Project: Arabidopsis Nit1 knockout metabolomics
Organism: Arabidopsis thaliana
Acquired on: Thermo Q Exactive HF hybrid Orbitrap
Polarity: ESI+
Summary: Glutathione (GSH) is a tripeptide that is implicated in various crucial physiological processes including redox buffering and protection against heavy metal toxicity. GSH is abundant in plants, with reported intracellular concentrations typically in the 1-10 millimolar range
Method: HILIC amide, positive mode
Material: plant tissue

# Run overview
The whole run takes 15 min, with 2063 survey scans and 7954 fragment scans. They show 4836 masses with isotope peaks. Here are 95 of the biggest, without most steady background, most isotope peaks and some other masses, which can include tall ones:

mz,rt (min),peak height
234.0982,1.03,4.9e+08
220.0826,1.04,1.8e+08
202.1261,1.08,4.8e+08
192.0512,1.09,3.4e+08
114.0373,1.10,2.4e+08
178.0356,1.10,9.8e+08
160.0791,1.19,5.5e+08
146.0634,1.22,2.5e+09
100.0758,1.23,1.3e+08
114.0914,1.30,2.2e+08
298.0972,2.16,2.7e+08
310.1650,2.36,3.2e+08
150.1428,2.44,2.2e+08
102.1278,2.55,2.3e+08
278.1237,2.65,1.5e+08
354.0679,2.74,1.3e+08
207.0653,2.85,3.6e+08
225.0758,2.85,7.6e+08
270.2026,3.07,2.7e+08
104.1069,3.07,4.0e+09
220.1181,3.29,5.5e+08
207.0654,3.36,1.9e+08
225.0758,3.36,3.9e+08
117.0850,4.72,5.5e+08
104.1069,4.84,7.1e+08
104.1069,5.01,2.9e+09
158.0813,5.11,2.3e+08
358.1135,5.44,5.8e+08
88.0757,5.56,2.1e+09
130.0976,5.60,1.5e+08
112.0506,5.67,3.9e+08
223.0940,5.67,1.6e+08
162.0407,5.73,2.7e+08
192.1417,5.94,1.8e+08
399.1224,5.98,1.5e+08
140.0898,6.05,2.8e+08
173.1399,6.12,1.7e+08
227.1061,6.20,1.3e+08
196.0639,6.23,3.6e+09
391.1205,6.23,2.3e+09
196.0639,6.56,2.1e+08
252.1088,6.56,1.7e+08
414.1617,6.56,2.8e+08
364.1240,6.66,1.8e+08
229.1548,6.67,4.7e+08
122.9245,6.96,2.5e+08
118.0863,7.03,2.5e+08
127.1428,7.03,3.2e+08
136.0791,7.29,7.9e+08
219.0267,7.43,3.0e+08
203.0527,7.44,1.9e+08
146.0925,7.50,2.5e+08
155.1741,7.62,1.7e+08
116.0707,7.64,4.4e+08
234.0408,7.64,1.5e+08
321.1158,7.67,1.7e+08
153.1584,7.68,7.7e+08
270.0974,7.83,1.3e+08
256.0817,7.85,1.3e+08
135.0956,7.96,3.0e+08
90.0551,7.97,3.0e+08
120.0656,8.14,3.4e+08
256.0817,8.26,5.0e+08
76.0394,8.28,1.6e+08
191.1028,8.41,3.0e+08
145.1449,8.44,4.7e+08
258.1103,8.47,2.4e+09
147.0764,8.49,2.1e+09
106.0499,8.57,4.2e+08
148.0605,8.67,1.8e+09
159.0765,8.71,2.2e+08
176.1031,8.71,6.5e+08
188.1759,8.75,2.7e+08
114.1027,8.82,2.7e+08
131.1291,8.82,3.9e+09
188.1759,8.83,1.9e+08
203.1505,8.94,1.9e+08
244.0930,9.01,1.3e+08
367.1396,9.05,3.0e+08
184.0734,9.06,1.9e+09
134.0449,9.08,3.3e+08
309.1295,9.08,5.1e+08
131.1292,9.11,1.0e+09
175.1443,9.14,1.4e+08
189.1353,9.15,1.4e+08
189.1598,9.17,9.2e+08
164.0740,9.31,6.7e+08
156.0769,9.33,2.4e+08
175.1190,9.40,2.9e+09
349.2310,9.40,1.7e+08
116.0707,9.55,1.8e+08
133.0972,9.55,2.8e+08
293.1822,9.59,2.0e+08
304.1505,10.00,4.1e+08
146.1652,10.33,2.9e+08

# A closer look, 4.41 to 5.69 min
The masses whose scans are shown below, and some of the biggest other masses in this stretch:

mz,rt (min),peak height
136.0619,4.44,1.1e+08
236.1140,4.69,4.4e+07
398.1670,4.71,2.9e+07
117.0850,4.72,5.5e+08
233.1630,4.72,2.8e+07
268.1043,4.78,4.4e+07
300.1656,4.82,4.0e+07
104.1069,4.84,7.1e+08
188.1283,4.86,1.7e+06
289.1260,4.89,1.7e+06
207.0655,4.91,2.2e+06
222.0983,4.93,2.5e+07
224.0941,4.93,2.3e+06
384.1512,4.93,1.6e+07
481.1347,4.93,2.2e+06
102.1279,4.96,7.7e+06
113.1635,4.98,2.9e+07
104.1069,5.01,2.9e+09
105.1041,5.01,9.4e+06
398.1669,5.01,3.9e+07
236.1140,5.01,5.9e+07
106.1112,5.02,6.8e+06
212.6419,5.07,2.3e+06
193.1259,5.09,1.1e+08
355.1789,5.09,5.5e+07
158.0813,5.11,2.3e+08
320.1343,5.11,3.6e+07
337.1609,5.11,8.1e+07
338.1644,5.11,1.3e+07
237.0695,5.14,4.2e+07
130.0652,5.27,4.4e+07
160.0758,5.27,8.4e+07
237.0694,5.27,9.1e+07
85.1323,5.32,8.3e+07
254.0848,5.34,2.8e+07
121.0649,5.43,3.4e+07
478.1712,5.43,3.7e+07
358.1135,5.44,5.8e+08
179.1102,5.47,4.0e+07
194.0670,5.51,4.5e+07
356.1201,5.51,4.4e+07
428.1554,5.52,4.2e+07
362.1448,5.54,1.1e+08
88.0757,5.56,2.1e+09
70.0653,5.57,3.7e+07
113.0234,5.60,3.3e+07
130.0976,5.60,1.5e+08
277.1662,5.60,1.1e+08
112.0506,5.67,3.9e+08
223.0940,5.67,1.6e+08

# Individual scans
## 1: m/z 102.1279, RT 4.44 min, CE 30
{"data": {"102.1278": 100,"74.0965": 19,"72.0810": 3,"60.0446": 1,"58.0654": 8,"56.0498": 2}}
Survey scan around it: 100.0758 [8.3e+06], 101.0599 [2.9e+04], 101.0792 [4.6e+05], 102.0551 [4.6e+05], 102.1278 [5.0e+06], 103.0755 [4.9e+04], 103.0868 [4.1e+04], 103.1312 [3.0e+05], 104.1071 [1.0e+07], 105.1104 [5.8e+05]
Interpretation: Likely formula C6H15N ([M+H]+, ion C6H16N+). Estimated probability 0.92. Likely class: Organonitrogen compounds.
Ranked candidates for C6H15N [M+H]+:
- 0.45 Triethylamine, CCN(CC)CC
- 0.55 not listed
Peaks:
- 58.0654 = C3H8N+ (C3H8 lost)
- 72.0810 = C4H10N+ (C2H6 lost)
- 74.0965 = C4H12N+ (C2H4 lost)
- 102.1278 = precursor

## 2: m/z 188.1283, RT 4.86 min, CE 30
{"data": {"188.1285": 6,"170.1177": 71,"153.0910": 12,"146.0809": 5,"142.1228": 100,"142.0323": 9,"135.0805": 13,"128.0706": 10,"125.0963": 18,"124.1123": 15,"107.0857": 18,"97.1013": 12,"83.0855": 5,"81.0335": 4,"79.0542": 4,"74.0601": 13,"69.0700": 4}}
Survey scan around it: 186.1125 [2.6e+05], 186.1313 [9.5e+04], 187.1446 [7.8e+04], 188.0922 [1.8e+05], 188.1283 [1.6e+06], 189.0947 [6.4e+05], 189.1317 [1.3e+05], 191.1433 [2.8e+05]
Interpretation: Likely formula C9H17NO3 ([M+H]+, ion C9H18NO3+). Estimated probability 0.94. Likely class: Fatty Acyls.
Ranked candidates for C9H17NO3 [M+H]+:
- 0.34 9-amino-9-oxononanoic acid, NC(=O)CCCCCCCC(=O)O
- 0.07 8-amino-7-oxononanoic acid, CC(N)C(=O)CCCCCC(=O)O
- 0.05 8-amino-2-methyl-8-oxooctanoic acid, CC(CCCCCC(N)=O)C(=O)O
- 0.54 not listed
Peaks:
- 69.0700 = C5H9+ (C4H9NO3 lost)
- 74.0601 = C3H8NO+ (C6H10O2 lost)
- 79.0542 = C6H7+
- 81.0335 = C5H5O+
- 83.0855 = C6H11+ (C3H7NO3 lost)
- 97.1013 = C7H13+ (C2H5NO3 lost)
- 107.0857 = C8H11+
- 124.1123 = C8H14N+ (CH2O2 + H2O lost)
- 125.0963 = C8H13O+ (CH5NO2 lost)
- 128.0706 = C6H10NO2+ (C3H8O lost)
- 135.0805 = C9H11O+ (2 H2O + NH3 lost)
- 142.1228 = C8H16NO+ (CH2O2 lost)
- 146.0809 = C6H12NO3+ (C3H6 lost)
- 153.0910 = C9H13O2+ (H2O + NH3 lost)
- 170.1177 = C9H16NO2+ (H2O lost)
- 188.1285 = precursor

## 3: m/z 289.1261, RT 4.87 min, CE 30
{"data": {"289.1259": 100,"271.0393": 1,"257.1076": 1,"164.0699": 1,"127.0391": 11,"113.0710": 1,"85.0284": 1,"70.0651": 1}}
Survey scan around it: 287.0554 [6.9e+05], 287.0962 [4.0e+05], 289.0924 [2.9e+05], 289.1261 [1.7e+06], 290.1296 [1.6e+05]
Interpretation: Likely formula C11H22O7 ([M+Na]+, ion C11H22NaO7+). Another ion of the same compound would help confirm this. Estimated probability 0.92.
Peaks:
- 85.0284 = C4H5O2+
- 127.0391 = C6H7O3+
- 289.1259 = precursor

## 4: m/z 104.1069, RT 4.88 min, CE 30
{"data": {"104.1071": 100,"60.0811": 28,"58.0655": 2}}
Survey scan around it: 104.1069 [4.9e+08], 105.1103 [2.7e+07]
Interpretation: Best structure, with high confidence: Choline, C[N+](C)(C)CCO (C5H14NO, [M]+). Estimated probability 0.93. Likely class: Organonitrogen compounds.
Ranked candidates for C5H14NO [M]+:
- 0.93 Choline, C[N+](C)(C)CCO
- 0.07 not listed
Peaks:
- 58.0655 = C3H8N+ dimethyliminium
- 60.0811 = C3H10N+ protonated trimethylamine
- 104.1071 = precursor

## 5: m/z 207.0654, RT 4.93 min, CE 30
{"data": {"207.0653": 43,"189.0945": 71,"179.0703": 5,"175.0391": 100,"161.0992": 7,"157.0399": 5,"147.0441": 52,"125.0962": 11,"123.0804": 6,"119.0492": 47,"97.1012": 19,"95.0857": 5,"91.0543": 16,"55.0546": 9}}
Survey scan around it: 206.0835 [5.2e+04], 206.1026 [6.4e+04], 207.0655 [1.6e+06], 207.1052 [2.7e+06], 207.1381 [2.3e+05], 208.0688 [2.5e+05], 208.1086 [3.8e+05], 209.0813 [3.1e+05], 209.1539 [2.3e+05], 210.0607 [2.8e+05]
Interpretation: [M+H-H2O]+ of C11H12O5: Sinapic acid, COc1cc(C=CC(=O)O)cc(OC)c1O, or an isomer much like it. Estimated probability 0.91. Likely class: Cinnamic acids and derivatives.
Ranked candidates for C11H12O5 [M+H-H2O]+:
- 0.21 Sinapic acid, COc1cc(C=CC(=O)O)cc(OC)c1O
- 0.79 not listed
Peaks:
- 55.0546 = C4H7+ (C7H4O4 lost)
- 91.0543 = C7H7+ (C4H4O4 lost)
- 119.0492 = C8H7O+ (C3H4O3 lost)
- 123.0804 = C8H11O+ (C3O3 lost)
- 147.0441 = C9H7O2+ (C2H4O2 lost)
- 175.0391 = C10H7O3+ (CH4O lost)
- 179.0703 = C10H11O3+ (CO lost)
- 207.0653 = precursor

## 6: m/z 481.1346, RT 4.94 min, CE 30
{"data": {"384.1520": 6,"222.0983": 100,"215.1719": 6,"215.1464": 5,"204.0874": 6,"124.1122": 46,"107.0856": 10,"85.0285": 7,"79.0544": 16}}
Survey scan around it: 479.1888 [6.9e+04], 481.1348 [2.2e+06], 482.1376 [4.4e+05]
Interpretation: [M+NH4]+ of C15H29NO9S3; a weak lead is 7-methylthioheptyl glucosinolate, CSCCCCCCCC(=NOS(=O)(=O)O)SC1OC(CO)C(O)C(O)C1O or something close to it. Estimated probability 0.62. Likely class: Organooxygen compounds.
Ranked candidates for C15H29NO9S3 [M+NH4]+:
- 0.37 7-methylthioheptyl glucosinolate, CSCCCCCCCC(=NOS(=O)(=O)O)SC1OC(CO)C(O)C(O)C1O
- 0.63 not listed
Peaks:
- 79.0544 = C6H7+
- 85.0285 = C4H5O2+
- 107.0856 = C8H11+
- 124.1122 = C8H14N+
- 215.1464 = C12H23OS+
- 384.1520 = C15H30NO6S2+ (H3NO3S lost)

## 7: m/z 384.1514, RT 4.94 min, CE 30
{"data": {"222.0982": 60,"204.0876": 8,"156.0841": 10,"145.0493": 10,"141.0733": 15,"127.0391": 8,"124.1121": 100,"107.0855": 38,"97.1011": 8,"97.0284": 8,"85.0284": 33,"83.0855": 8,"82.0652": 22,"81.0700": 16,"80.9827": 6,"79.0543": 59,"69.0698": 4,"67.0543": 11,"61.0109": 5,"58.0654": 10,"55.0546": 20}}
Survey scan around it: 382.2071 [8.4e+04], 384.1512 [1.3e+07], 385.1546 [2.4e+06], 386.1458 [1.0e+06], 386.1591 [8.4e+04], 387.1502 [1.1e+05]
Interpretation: Tentatively CSCCCCCCCC(=NO)SC1OC(CO)C(O)C(O)C1O (C15H29NO6S2, [M+H]+). Estimated probability 0.50.
Ranked candidates for C15H29NO6S2 [M+H]+:
- 0.50 CSCCCCCCCC(=NO)SC1OC(CO)C(O)C(O)C1O
- 0.50 not listed
Peaks:
- 55.0546 = C4H7+
- 58.0654 = C3H8N+
- 61.0109 = C2H5S+
- 67.0543 = C5H7+
- 69.0698 = C5H9+
- 79.0543 = C6H7+
- 81.0700 = C6H9+
- 82.0652 = C5H8N+
- 83.0855 = C6H11+
- 85.0284 = C4H5O2+
- 97.0284 = C5H5O2+
- 97.1011 = C7H13+
- 107.0855 = C8H11+
- 124.1121 = C8H14N+
- 127.0391 = C6H7O3+
- 141.0733 = C8H13S+
- 145.0493 = C6H9O4+
- 156.0841 = C8H14NS+
- 204.0876 = C9H18NS2+ (C6H12O6 lost)
- 222.0982 = C9H20NOS2+ (C6H10O5 lost)

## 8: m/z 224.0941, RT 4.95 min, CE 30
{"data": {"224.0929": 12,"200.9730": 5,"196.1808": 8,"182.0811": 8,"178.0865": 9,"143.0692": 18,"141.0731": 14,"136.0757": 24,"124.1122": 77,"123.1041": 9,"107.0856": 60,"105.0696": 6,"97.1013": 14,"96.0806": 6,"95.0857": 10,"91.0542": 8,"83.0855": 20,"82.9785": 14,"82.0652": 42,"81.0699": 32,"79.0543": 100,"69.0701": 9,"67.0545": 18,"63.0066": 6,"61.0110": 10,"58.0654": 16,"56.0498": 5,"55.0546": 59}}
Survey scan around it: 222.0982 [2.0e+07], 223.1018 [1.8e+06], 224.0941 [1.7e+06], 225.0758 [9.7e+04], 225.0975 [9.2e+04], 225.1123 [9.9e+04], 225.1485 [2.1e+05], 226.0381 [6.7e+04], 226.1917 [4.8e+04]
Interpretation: Low-mass fragments fit 107.0856 C8H11+, 105.0696 C8H9+, 97.1013 C7H13+, 96.0806 C6H10N+, 95.0857 C7H11+, 91.0542 C7H7+, 83.0855 C6H11+, 82.0652 C5H8N+, 81.0699 C6H9+, 79.0543 C6H7+, 69.0701 C5H9+, 67.0545 C5H7+, 58.0654 C3H8N+, 56.0498 C3H6N+, 55.0546 C4H7+. No confident formula. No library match.

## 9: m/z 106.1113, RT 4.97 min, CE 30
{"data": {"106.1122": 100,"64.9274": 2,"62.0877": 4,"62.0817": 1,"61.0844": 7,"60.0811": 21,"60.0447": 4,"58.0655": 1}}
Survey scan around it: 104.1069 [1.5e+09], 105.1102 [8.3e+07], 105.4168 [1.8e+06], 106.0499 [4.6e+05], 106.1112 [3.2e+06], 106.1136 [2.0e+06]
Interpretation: Low-mass fragments fit 60.0811 C3H10N+. No confident formula. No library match.

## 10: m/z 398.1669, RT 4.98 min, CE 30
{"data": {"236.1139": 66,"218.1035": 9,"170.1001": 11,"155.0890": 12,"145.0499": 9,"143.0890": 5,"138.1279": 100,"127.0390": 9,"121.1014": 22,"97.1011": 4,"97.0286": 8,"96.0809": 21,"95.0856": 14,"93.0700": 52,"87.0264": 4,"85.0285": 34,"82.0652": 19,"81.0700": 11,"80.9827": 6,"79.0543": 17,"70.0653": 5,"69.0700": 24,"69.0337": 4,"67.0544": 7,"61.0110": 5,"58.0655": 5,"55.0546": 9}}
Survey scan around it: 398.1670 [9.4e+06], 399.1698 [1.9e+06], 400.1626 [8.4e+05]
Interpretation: [M+H]+ of C16H31NO6S2; a weak lead is 8-methylthiooctylglucosinolate, CSCCCCCCCCC(=NO)SC1OC(CO)C(O)C(O)C1O or something close to it. Estimated probability 0.63. Likely class: Organooxygen compounds.
Ranked candidates for C16H31NO6S2 [M+H]+:
- 0.32 8-methylthiooctylglucosinolate, CSCCCCCCCCC(=NO)SC1OC(CO)C(O)C(O)C1O
- 0.68 not listed
Peaks:
- 55.0546 = C4H7+
- 58.0655 = C3H8N+
- 61.0110 = C2H5S+
- 67.0544 = C5H7+
- 69.0337 = C4H5O+
- 69.0700 = C5H9+
- 70.0653 = C4H8N+
- 79.0543 = C6H7+
- 81.0700 = C6H9+
- 82.0652 = C5H8N+
- 85.0285 = C4H5O2+
- 87.0264 = C4H7S+
- 93.0700 = C7H9+
- 95.0856 = C7H11+
- 96.0809 = C6H10N+
- 97.0286 = C5H5O2+
- 97.1011 = C7H13+
- 121.1014 = C9H13+
- 127.0390 = C6H7O3+
- 138.1279 = C9H16N+
- 143.0890 = C8H15S+
- 145.0499 = C6H9O4+
- 155.0890 = C9H15S+
- 170.1001 = C9H16NS+
- 218.1035 = C10H20NS2+ (C6H12O6 lost)
- 236.1139 = C10H22NOS2+ (C6H10O5 lost)

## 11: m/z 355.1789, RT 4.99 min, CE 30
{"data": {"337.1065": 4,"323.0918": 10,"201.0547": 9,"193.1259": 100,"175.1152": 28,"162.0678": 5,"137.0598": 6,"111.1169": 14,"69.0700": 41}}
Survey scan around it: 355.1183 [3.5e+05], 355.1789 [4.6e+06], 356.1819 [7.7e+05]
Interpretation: Likely formula C15H30O7S ([M+H]+, ion C15H31O7S+). Estimated probability 0.80.
Ranked candidates for C15H30O7S [M+H]+:
- 0.18 C[S+]([O-])CCCCCCCCOC1OC(CO)C(O)C(O)C1O (in silico)
- 0.82 not listed
Peaks:
- 69.0700 = C5H9+
- 111.1169 = C8H15+
- 137.0598 = C8H9O2+
- 175.1152 = C9H19OS+ (C6H12O6 lost)
- 193.1259 = C9H21O2S+ (C6H10O5 lost)

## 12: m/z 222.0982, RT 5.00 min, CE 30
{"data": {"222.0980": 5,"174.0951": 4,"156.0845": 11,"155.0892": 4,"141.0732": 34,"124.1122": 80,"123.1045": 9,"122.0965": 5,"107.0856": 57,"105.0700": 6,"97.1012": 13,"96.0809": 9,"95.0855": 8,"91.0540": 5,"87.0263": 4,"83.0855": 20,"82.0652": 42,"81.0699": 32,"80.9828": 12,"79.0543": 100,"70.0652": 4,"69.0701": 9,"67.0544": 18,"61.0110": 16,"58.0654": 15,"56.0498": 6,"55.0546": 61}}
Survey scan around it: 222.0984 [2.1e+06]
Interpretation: Appears at about the same time as scan 7, which has this ion among its fragments, so it may be a piece broken off in the ion source. Without that clue: Ion formula probably C9H20NOS2+. Estimated probability 0.59.
Ranked candidates for C9H19NOS2 [M+H]+:
- 0.12 N-hydroxy-8-methylsulfanyloctanethioamide, CSCCCCCCCC(S)=NO (in silico)
- 0.88 not listed
Peaks:
- 55.0546 = C4H7+ (C5H13NOS2 lost)
- 56.0498 = C3H6N+ (C6H14OS2 lost)
- 58.0654 = C3H8N+ (C6H12OS2 lost)
- 61.0110 = C2H5S+ (C7H15NOS lost)
- 67.0544 = C5H7+
- 69.0701 = C5H9+ (C4H11NOS2 lost)
- 70.0652 = C4H8N+ (C5H12OS2 lost)
- 79.0543 = C6H7+
- 80.9828 = CH5S2+ (C8H15NO lost)
- 81.0699 = C6H9+
- 82.0652 = C5H8N+
- 83.0855 = C6H11+ (C3H9NOS2 lost)
- 87.0263 = C4H7S+ (C5H13NOS lost)
- 91.0540 = C7H7+
- 95.0855 = C7H11+
- 96.0809 = C6H10N+
- 97.1012 = C7H13+ (C2H7NOS2 lost)
- 105.0700 = C8H9+
- 107.0856 = C8H11+
- 122.0965 = C8H12N+
- 124.1122 = C8H14N+
- 141.0732 = C8H13S+
- 155.0892 = C9H15S+
- 156.0845 = C8H14NS+
- 174.0951 = C8H16NOS+ (CH4S lost)
- 222.0980 = precursor

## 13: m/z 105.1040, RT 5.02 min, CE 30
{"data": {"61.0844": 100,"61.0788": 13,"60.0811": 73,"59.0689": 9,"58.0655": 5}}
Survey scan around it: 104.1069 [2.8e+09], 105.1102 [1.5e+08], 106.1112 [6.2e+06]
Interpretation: Low-mass fragments fit 60.0811 C3H10N+, 58.0655 C3H8N+. No confident formula. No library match. The spectrum may be mixed.

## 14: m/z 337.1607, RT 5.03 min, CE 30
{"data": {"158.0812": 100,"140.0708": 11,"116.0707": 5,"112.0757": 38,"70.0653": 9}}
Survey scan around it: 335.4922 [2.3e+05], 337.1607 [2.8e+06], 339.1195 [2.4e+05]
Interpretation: Likely formula C13H21NO8 ([M+NH4]+, ion C13H25N2O8+). Estimated probability 0.89. Likely class: Carboxylic acids and derivatives.
Ranked candidates for C13H21NO8 [M+NH4]+:
- 0.16 CC(=O)N1CCCC1C(=O)OC1OC(CO)C(O)C(O)C1O (in silico)
- 0.84 not listed
Peaks:
- 70.0653 = C4H8N+
- 112.0757 = C6H10NO+
- 116.0707 = C5H10NO2+
- 140.0708 = C7H10NO2+ (C6H15NO6 lost)
- 158.0812 = C7H12NO3+ (C6H13NO5 lost)

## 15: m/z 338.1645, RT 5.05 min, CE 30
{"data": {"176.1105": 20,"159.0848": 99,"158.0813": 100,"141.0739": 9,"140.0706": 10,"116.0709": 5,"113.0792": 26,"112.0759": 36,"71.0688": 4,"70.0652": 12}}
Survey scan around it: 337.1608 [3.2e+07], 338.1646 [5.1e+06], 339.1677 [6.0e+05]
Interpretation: Likely formula C13H21NO8 ([M+NH4]+, ion C13H25N2O8+). Estimated probability 0.82. Likely class: Carboxylic acids and derivatives. The selected precursor is its M+1 isotope peak.

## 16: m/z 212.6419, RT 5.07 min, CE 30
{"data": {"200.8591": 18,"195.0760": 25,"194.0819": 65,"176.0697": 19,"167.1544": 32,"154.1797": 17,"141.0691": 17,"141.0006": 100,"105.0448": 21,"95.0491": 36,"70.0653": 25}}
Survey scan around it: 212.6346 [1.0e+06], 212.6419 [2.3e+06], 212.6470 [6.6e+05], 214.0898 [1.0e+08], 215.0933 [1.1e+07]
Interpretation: No confident formula. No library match.

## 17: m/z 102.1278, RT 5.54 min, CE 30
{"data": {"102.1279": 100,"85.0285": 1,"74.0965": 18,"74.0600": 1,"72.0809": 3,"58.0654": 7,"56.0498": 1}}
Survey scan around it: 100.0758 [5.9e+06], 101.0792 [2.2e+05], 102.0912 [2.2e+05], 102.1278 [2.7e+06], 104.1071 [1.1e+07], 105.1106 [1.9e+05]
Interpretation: Composition C6H16N+; not identified further. Estimated probability 1.00. Likely class: Organonitrogen compounds.
Peaks:
- 58.0654 = C3H8N+ (C3H8 lost)
- 72.0809 = C4H10N+ (C2H6 lost)
- 74.0965 = C4H12N+ (C2H4 lost)
- 102.1279 = precursor

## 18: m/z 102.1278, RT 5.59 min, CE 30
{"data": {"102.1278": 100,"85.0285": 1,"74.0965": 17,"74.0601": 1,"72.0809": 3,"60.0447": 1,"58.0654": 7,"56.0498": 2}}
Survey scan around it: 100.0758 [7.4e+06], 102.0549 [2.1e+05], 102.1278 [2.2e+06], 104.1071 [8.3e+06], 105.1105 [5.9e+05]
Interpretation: Composition C6H16N+; not identified further. Estimated probability 1.00. Likely class: Organonitrogen compounds.
Peaks:
- 58.0654 = C3H8N+ (C3H8 lost)
- 72.0809 = C4H10N+ (C2H6 lost)
- 74.0965 = C4H12N+ (C2H4 lost)
- 102.1278 = precursor

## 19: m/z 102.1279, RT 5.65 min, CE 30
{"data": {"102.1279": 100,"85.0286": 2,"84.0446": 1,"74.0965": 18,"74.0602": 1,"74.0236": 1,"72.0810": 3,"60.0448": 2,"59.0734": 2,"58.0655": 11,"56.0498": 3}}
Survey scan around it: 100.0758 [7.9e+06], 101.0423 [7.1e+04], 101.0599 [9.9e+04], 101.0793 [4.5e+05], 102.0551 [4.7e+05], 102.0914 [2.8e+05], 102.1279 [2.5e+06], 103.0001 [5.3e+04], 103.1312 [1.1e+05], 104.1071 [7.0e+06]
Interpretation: Likely formula C6H15N ([M+H]+, ion C6H16N+). Estimated probability 0.90. Likely class: Organonitrogen compounds.
Ranked candidates for C6H15N [M+H]+:
- 0.44 Triethylamine, CCN(CC)CC
- 0.56 not listed
Peaks:
- 58.0655 = C3H8N+ (C3H8 lost)
- 72.0810 = C4H10N+ (C2H6 lost)
- 74.0965 = C4H12N+ (C2H4 lost)
- 102.1279 = precursor

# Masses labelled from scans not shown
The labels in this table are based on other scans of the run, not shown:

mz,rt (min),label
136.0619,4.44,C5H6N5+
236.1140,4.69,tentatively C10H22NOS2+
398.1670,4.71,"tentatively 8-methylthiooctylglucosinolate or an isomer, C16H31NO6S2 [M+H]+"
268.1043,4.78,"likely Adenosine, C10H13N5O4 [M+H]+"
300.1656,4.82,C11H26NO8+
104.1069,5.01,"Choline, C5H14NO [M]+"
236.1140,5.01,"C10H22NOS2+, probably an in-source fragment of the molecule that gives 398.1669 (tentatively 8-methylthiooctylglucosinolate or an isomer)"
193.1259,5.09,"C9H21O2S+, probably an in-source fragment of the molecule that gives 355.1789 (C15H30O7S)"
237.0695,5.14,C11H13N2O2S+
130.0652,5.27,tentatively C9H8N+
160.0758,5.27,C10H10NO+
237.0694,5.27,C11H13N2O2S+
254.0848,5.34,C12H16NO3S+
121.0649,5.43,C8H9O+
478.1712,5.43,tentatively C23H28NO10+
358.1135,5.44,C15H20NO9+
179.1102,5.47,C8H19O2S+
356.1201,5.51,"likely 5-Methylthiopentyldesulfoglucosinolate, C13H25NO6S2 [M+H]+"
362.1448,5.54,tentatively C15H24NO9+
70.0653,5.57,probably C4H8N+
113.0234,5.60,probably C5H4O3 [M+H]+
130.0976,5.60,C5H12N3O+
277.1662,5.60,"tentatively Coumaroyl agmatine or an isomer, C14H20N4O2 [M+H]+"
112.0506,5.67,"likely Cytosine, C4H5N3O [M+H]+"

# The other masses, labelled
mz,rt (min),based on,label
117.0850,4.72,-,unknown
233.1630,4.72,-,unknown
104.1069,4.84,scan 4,"Choline, C5H14NO [M]+"
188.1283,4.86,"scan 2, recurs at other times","probably C9H17NO3 [M+H]+ (perhaps background, or a peak's tail)"
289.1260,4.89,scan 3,probably C11H22O7 [M+Na]+
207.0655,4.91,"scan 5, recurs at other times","Sinapic acid or an isomer, C11H12O5 [M+H-H2O]+ (perhaps background, or a peak's tail)"
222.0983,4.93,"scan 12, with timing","C9H20NOS2+, probably an in-source fragment of the molecule that gives 384.1512 (tentatively CSCCCCCCCC(=NO)SC1OC(CO)C(O)C(O)C1O)"
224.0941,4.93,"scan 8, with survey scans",probably an isotope peak of 222.0983
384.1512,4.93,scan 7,"tentatively CSCCCCCCCC(=NO)SC1OC(CO)C(O)C(O)C1O, C15H29NO6S2 [M+H]+"
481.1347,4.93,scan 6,"tentatively 7-methylthioheptyl glucosinolate or an isomer, C15H29NO9S3 [M+NH4]+"
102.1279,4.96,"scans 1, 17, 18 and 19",probably C6H15N [M+H]+
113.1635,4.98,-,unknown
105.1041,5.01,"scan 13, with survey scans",probably an isotope peak of 104.1069
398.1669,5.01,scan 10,"tentatively 8-methylthiooctylglucosinolate or an isomer, C16H31NO6S2 [M+H]+"
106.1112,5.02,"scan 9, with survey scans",probably an isotope peak of 104.1069
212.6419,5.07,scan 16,unknown
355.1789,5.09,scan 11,probably C15H30O7S [M+H]+
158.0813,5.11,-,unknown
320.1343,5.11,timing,probably [M+H]+ of the molecule that gives 337.1609 (C13H21NO8)
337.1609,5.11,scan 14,probably C13H21NO8 [M+NH4]+
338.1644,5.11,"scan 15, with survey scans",probably an isotope peak of 337.1609
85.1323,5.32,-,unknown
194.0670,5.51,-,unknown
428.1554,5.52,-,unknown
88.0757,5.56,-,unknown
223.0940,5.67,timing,probably [2M+H]+ of the molecule that gives 112.0506 (likely Cytosine)

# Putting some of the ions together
- At 4.93 min, 2 masses probably come from one molecule, tentatively CSCCCCCCCC(=NO)SC1OC(CO)C(O)C(O)C1O (C15H29NO6S2): 384.1512 [M+H]+ and 222.0983 fragment.
- At 5.01 min, 2 masses probably come from one molecule, tentatively 8-methylthiooctylglucosinolate or an isomer (C16H31NO6S2): 398.1669 [M+H]+ and 236.1140 fragment.
- At 5.09 min, 2 masses probably come from one molecule, C15H30O7S: 355.1789 [M+H]+ and 193.1259 fragment.
- At 5.11 min, 2 masses probably come from one molecule, C13H21NO8: 337.1609 [M+NH4]+ and 320.1343 [M+H]+.
- At 5.67 min, 2 masses probably come from one molecule, likely Cytosine (C4H5N3O): 112.0506 [M+H]+ and 223.0940 [2M+H]+.